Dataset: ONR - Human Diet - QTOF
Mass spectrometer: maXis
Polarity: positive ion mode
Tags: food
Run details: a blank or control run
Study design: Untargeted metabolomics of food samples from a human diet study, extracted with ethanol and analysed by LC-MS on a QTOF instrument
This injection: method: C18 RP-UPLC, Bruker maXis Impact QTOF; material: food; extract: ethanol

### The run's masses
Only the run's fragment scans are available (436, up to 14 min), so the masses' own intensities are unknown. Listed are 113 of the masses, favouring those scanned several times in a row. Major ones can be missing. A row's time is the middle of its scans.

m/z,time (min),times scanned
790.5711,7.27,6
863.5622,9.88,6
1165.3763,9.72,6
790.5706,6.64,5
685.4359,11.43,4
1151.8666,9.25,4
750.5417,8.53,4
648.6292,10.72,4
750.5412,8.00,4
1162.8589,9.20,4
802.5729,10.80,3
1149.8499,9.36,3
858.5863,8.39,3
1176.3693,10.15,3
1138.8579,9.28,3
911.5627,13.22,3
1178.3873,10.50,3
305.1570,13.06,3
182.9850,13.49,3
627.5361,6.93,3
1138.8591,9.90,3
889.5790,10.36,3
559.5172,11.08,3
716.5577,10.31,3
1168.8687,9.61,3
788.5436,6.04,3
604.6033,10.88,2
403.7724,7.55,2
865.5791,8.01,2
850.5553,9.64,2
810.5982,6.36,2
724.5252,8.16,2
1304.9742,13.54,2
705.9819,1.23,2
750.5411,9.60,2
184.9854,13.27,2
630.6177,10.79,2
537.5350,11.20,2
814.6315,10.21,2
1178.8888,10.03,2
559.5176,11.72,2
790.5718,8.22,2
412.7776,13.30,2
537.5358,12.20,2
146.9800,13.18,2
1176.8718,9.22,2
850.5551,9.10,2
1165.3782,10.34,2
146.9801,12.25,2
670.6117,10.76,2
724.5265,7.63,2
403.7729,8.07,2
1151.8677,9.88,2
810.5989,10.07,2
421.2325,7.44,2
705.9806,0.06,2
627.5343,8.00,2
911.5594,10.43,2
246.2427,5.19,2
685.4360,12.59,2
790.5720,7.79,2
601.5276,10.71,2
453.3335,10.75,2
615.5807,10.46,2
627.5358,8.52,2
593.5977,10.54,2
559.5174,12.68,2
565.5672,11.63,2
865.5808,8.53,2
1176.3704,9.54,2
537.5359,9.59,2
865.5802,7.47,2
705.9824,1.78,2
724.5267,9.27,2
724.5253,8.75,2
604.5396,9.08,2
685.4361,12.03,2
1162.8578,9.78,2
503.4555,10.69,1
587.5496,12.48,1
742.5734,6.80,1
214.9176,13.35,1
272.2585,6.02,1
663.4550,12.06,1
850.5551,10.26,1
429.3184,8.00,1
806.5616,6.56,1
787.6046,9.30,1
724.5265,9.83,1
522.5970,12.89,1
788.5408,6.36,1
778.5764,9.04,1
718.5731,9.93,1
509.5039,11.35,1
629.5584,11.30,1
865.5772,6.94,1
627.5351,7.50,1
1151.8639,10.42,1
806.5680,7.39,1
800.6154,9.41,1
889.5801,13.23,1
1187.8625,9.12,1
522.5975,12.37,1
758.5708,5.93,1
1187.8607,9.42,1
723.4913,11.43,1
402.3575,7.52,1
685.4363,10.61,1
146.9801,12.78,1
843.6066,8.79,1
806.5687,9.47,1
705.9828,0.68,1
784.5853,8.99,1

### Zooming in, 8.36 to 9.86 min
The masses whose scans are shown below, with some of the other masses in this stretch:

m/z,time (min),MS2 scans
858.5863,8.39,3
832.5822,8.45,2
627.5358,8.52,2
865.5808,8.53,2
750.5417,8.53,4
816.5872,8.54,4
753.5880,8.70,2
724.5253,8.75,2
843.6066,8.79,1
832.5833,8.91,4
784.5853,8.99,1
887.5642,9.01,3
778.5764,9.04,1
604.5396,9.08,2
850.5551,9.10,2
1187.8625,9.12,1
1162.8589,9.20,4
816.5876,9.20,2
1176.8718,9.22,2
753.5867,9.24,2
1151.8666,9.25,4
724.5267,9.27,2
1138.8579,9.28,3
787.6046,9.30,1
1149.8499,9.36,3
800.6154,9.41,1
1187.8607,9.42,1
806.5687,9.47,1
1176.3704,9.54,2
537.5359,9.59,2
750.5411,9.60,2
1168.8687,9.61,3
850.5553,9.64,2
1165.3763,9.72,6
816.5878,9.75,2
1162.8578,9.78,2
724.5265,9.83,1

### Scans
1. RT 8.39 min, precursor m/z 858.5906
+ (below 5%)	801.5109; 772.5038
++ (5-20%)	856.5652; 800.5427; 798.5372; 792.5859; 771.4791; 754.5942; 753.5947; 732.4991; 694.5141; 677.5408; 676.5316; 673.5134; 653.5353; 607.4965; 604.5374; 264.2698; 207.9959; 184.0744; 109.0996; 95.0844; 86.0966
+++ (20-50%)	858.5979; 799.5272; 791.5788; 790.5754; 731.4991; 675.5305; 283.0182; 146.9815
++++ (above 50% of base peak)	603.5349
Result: Ion C46H85NO11P+, likely [M+H]+ of C46H84NO11P; structure open.
Candidates for C46H84NO11P [M+H]+, with the chance of each: CCCCCCCCC=CCCCCCCCC(=O)OCC(COP(=O)(O)OCCNC(=O)CCCC(=O)O)OC(=O)CCCCCCCC=CCCCCCCCC 0.49; none of these 0.51
Assigned peaks: 86.0966: C5H12N+; 264.2698: C18H34N+; 603.5349: C39H71O4+; 653.5353: C39H73O7+; 675.5305: C38H76O7P+; 676.5316: C44H70NO4+; 731.4991: C43H72O7P+; 771.4791: C41H72O11P+ loss of C5H13N; 791.5788: C43H84O10P+ loss of C3HNO; 800.5427: C43H79NO10P+ loss of C3H6O

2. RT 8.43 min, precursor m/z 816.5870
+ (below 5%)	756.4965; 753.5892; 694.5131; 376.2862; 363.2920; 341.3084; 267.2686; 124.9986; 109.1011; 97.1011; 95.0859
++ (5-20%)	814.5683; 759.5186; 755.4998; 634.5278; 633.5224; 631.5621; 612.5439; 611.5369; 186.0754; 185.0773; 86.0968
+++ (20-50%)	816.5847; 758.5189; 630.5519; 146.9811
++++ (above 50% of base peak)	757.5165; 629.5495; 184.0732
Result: Ion formula probably C46H84NNaO7P+. Class: Glycerophospholipids. This scan alone may not settle the call.
Assigned peaks: 86.0968: C5H12N+; 611.5369: C39H72NaO3+; 612.5439: C35H76NNaO3P+; 631.5621: C39H76NaO4+; 694.5131: C38H74NNaO6P+; 757.5165: C43H75NaO7P+ loss of C3H9N; 816.5847: precursor

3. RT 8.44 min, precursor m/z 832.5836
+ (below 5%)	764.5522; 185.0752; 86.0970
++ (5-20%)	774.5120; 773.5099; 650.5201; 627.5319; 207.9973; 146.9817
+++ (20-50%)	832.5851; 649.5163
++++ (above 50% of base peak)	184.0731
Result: Ion formula probably C46H84NNaO8P+. Class: Glycerophospholipids.
Assigned peaks: 207.9973: C3H8NNaO6P+; 627.5319: C39H72NaO4+; 773.5099: C43H75NaO8P+ loss of C3H9N; 832.5851: precursor

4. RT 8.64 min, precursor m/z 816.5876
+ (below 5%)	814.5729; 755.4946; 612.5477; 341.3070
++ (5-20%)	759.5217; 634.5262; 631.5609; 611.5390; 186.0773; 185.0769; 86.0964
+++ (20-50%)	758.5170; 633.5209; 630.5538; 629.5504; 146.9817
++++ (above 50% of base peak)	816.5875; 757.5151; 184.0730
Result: Ion formula probably C46H84NNaO7P+. Class: Glycerophospholipids. This scan alone may not settle the call.
Assigned peaks: 86.0964: C5H12N+; 757.5151: C43H75NaO7P+ loss of C3H9N; 816.5875: precursor

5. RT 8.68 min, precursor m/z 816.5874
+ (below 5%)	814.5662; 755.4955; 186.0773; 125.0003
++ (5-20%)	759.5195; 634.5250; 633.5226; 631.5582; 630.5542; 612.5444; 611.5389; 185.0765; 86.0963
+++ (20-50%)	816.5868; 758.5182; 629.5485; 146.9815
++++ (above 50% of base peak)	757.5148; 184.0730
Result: Ion formula probably C46H84NNaO7P+. Class: Glycerophospholipids. This scan alone may not settle the call.
Assigned peaks: 86.0963: C5H12N+; 757.5148: C43H75NaO7P+ loss of C3H9N; 816.5868: precursor

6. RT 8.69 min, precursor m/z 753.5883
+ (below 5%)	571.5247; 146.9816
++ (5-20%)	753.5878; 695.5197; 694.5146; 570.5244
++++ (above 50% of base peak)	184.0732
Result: Ion formula probably C41H83N2NaO6P+. Class: Sphingolipids.
Assigned peaks: 694.5146: C38H74NNaO6P+ loss of C3H9N; 753.5878: precursor

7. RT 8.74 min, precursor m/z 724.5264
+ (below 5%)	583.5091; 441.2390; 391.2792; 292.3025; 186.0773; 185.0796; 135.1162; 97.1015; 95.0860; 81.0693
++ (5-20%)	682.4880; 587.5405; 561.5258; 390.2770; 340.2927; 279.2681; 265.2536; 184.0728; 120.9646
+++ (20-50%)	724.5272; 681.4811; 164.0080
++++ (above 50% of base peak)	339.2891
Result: Ion formula probably C39H76NNaO7P+. Class: Glycerophospholipids.
Assigned peaks: 95.0860: C7H11+; 164.0080: C2H8NNaO4P+; 265.2536: C18H33O+; 279.2681: C19H35O+; 339.2891: C21H39O3+; 561.5258: C37H69O3+; 681.4811: C37H71NaO7P+ loss of C2H5N; 724.5272: precursor

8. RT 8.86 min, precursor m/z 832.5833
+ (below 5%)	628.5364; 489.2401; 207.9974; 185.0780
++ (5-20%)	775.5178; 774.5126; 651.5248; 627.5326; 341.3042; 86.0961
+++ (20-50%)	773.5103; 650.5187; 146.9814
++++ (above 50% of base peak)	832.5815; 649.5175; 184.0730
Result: Ion formula probably C46H84NNaO8P+.
Assigned peaks: 86.0961: C5H12N+; 341.3042: C21H41O3+; 773.5103: C43H75NaO8P+ loss of C3H9N; 832.5815: precursor

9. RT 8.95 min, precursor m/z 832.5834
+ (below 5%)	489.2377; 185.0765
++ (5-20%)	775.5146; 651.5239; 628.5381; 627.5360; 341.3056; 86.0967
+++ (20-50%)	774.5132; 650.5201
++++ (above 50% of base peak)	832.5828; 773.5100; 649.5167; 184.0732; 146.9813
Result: Ion formula probably C46H84NNaO8P+. Class: Glycerophospholipids.
Assigned peaks: 86.0967: C5H12N+; 341.3056: C21H41O3+; 489.2377: C25H39NaO6P+; 627.5360: C41H71O4+; 773.5100: C43H75NaO8P+ loss of C3H9N; 832.5828: precursor

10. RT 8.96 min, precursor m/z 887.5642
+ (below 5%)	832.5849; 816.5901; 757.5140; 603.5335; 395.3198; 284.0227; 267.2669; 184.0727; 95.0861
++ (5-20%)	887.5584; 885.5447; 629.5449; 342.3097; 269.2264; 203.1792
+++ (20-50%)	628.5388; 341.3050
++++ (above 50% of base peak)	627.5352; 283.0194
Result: Ion C45H85NaO13P+, likely [M+Na]+ of C45H85O13P; structure open. Class: Glycerophospholipids. This scan alone may not settle the call.
Assigned peaks: 95.0861: C7H11+; 203.1792: C15H23+; 269.2264: C20H29+; 283.0194: C6H13NaO9P+; 341.3050: C21H41O3+; 887.5584: precursor

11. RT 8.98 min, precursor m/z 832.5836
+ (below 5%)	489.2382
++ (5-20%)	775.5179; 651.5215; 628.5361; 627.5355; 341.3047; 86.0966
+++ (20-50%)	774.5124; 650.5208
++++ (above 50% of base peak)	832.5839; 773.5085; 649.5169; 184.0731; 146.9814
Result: Ion formula probably C46H84NNaO8P+. Class: Glycerophospholipids.
Assigned peaks: 86.0966: C5H12N+; 341.3047: C21H41O3+; 489.2382: C25H39NaO6P+; 627.5355: C41H71O4+; 773.5085: C43H75NaO8P+ loss of C3H9N; 832.5839: precursor

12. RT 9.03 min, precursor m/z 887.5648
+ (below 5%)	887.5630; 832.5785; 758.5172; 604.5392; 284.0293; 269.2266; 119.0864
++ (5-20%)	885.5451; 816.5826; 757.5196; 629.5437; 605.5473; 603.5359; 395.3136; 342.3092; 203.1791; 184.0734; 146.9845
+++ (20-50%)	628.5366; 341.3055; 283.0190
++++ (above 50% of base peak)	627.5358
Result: Ion C45H85NaO13P+, likely [M+Na]+ of C45H85O13P; structure open. Class: Glycerophospholipids. This scan alone may not settle the call.
Assigned peaks: 203.1791: C15H23+; 283.0190: C6H13NaO9P+; 341.3055: C21H41O3+; 395.3136: C22H44NaO4+; 603.5359: C39H71O4+; 605.5473: C37H74NaO4+; 627.5358: C41H71O4+; 887.5630: precursor

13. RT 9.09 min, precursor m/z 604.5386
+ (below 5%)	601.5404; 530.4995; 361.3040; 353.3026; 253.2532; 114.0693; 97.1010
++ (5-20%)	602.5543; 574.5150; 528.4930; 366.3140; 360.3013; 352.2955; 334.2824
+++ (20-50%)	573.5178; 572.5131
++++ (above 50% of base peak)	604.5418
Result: Losses from the precursor: CH4O to 572.5131. Formula: undetermined. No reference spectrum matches.

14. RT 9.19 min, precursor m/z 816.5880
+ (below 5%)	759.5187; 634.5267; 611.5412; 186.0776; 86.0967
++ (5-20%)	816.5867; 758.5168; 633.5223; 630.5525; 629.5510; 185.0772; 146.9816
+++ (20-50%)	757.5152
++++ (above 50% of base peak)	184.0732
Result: Ion formula probably C46H84NNaO7P+.
Assigned peaks: 757.5152: C43H75NaO7P+ loss of C3H9N; 816.5867: precursor

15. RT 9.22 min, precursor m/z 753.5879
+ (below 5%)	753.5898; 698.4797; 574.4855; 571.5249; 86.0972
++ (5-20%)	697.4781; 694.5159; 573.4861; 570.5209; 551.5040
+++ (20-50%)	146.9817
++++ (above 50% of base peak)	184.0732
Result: Ion formula probably C41H83N2NaO6P+.
Assigned peaks: 570.5209: C36H69NNaO2+; 694.5159: C38H74NNaO6P+ loss of C3H9N; 753.5898: precursor

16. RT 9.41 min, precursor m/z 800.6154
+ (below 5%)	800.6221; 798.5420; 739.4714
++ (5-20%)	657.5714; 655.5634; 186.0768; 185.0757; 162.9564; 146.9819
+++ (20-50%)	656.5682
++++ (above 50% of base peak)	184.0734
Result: Ion C45H87NO8P+, likely [M+H]+ of C45H86NO8P; structure open. Class: Glycerophospholipids.

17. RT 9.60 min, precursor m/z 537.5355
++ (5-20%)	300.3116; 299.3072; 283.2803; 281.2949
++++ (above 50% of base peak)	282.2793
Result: [M+H]+ of C34H68N2O2; a weak lead is N-[2-(hexadecanoylamino)ethyl]hexadecanamide, CCCCCCCCCCCCCCCC(=O)NCCNC(=O)CCCCCCCCCCCCCCC or something close to it. Class: Fatty Acyls.
Assigned peaks: 281.2949: C18H37N2+; 282.2793: C18H36NO+

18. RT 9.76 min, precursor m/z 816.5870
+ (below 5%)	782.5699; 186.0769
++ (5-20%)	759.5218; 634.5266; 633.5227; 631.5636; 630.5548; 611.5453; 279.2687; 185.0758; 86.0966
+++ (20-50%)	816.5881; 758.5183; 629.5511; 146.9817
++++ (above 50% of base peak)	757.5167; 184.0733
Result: Ion formula probably C46H84NNaO7P+. Class: Glycerophospholipids.
Assigned peaks: 86.0966: C5H12N+; 279.2687: C19H35O+; 629.5511: C41H73O4+; 757.5167: C43H75NaO7P+ loss of C3H9N; 816.5881: precursor

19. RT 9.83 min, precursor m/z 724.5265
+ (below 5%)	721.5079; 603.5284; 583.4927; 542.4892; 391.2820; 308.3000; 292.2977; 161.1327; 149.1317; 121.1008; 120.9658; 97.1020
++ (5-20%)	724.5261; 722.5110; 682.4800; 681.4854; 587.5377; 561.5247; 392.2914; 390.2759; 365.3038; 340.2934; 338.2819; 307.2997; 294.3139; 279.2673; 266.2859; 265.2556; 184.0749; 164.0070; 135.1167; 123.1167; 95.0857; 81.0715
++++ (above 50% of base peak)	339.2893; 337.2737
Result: Ion C41H75NO7P+, likely [M+H]+ of C41H74NO7P; structure open. This scan alone may not settle the call.
Assigned peaks: 95.0857: C7H11+; 97.1020: C7H13+; 121.1008: C9H13+; 123.1167: C9H15+; 135.1167: C10H15+; 279.2673: C19H35O+; 307.2997: C21H39O+; 337.2737: C21H37O3+; 338.2819: C17H41NO3P+; 339.2893: C21H39O3+; 365.3038: C23H41O3+; 390.2759: C20H41NO4P+; 392.2914: C20H43NO4P+; 561.5247: C37H69O3+; 587.5377: C39H71O3+; 681.4854: C39H70O7P+ loss of C2H5N; 682.4800: C38H69NO7P+ loss of C3H6; 724.5261: precursor

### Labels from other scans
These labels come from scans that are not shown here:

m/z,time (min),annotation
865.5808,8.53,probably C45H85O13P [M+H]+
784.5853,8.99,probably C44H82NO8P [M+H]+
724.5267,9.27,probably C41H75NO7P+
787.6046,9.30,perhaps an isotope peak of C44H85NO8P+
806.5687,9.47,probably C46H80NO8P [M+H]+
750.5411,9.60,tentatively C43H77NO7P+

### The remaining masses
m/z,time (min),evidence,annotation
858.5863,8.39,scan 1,probably C46H84NO11P [M+H]+
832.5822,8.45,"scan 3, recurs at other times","tentatively C46H84NNaO8P+ (perhaps background, or a peak's tail)"
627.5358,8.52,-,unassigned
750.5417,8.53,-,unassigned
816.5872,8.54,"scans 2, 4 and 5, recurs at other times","tentatively C46H84NNaO7P+ (perhaps background, or a peak's tail)"
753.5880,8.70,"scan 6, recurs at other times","tentatively C41H83N2NaO6P+ (perhaps background, or a peak's tail)"
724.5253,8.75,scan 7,tentatively C39H76NNaO7P+
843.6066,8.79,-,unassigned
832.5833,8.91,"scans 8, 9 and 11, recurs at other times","tentatively C46H84NNaO8P+ (perhaps background, or a peak's tail)"
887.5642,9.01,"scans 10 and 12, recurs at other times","probably C45H85O13P [M+Na]+ (perhaps background, or a peak's tail)"
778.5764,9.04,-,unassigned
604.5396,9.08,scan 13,unassigned
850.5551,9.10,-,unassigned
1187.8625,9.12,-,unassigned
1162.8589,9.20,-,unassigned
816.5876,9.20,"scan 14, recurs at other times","tentatively C46H84NNaO7P+ (perhaps background, or a peak's tail)"
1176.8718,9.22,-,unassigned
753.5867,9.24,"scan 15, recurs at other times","tentatively C41H83N2NaO6P+ (perhaps background, or a peak's tail)"
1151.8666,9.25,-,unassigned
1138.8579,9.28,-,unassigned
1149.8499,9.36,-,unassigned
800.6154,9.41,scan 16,probably C45H86NO8P [M+H]+
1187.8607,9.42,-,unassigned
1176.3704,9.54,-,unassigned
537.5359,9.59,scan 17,"tentatively N-[2-(hexadecanoylamino)ethyl]hexadecanamide or an isomer, C34H68N2O2 [M+H]+, usually a lab contaminant"
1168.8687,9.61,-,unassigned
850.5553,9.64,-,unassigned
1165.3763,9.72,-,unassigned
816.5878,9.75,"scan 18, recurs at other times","tentatively C46H84NNaO7P+ (perhaps background, or a peak's tail)"
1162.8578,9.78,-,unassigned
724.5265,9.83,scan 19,probably C41H74NO7P [M+H]+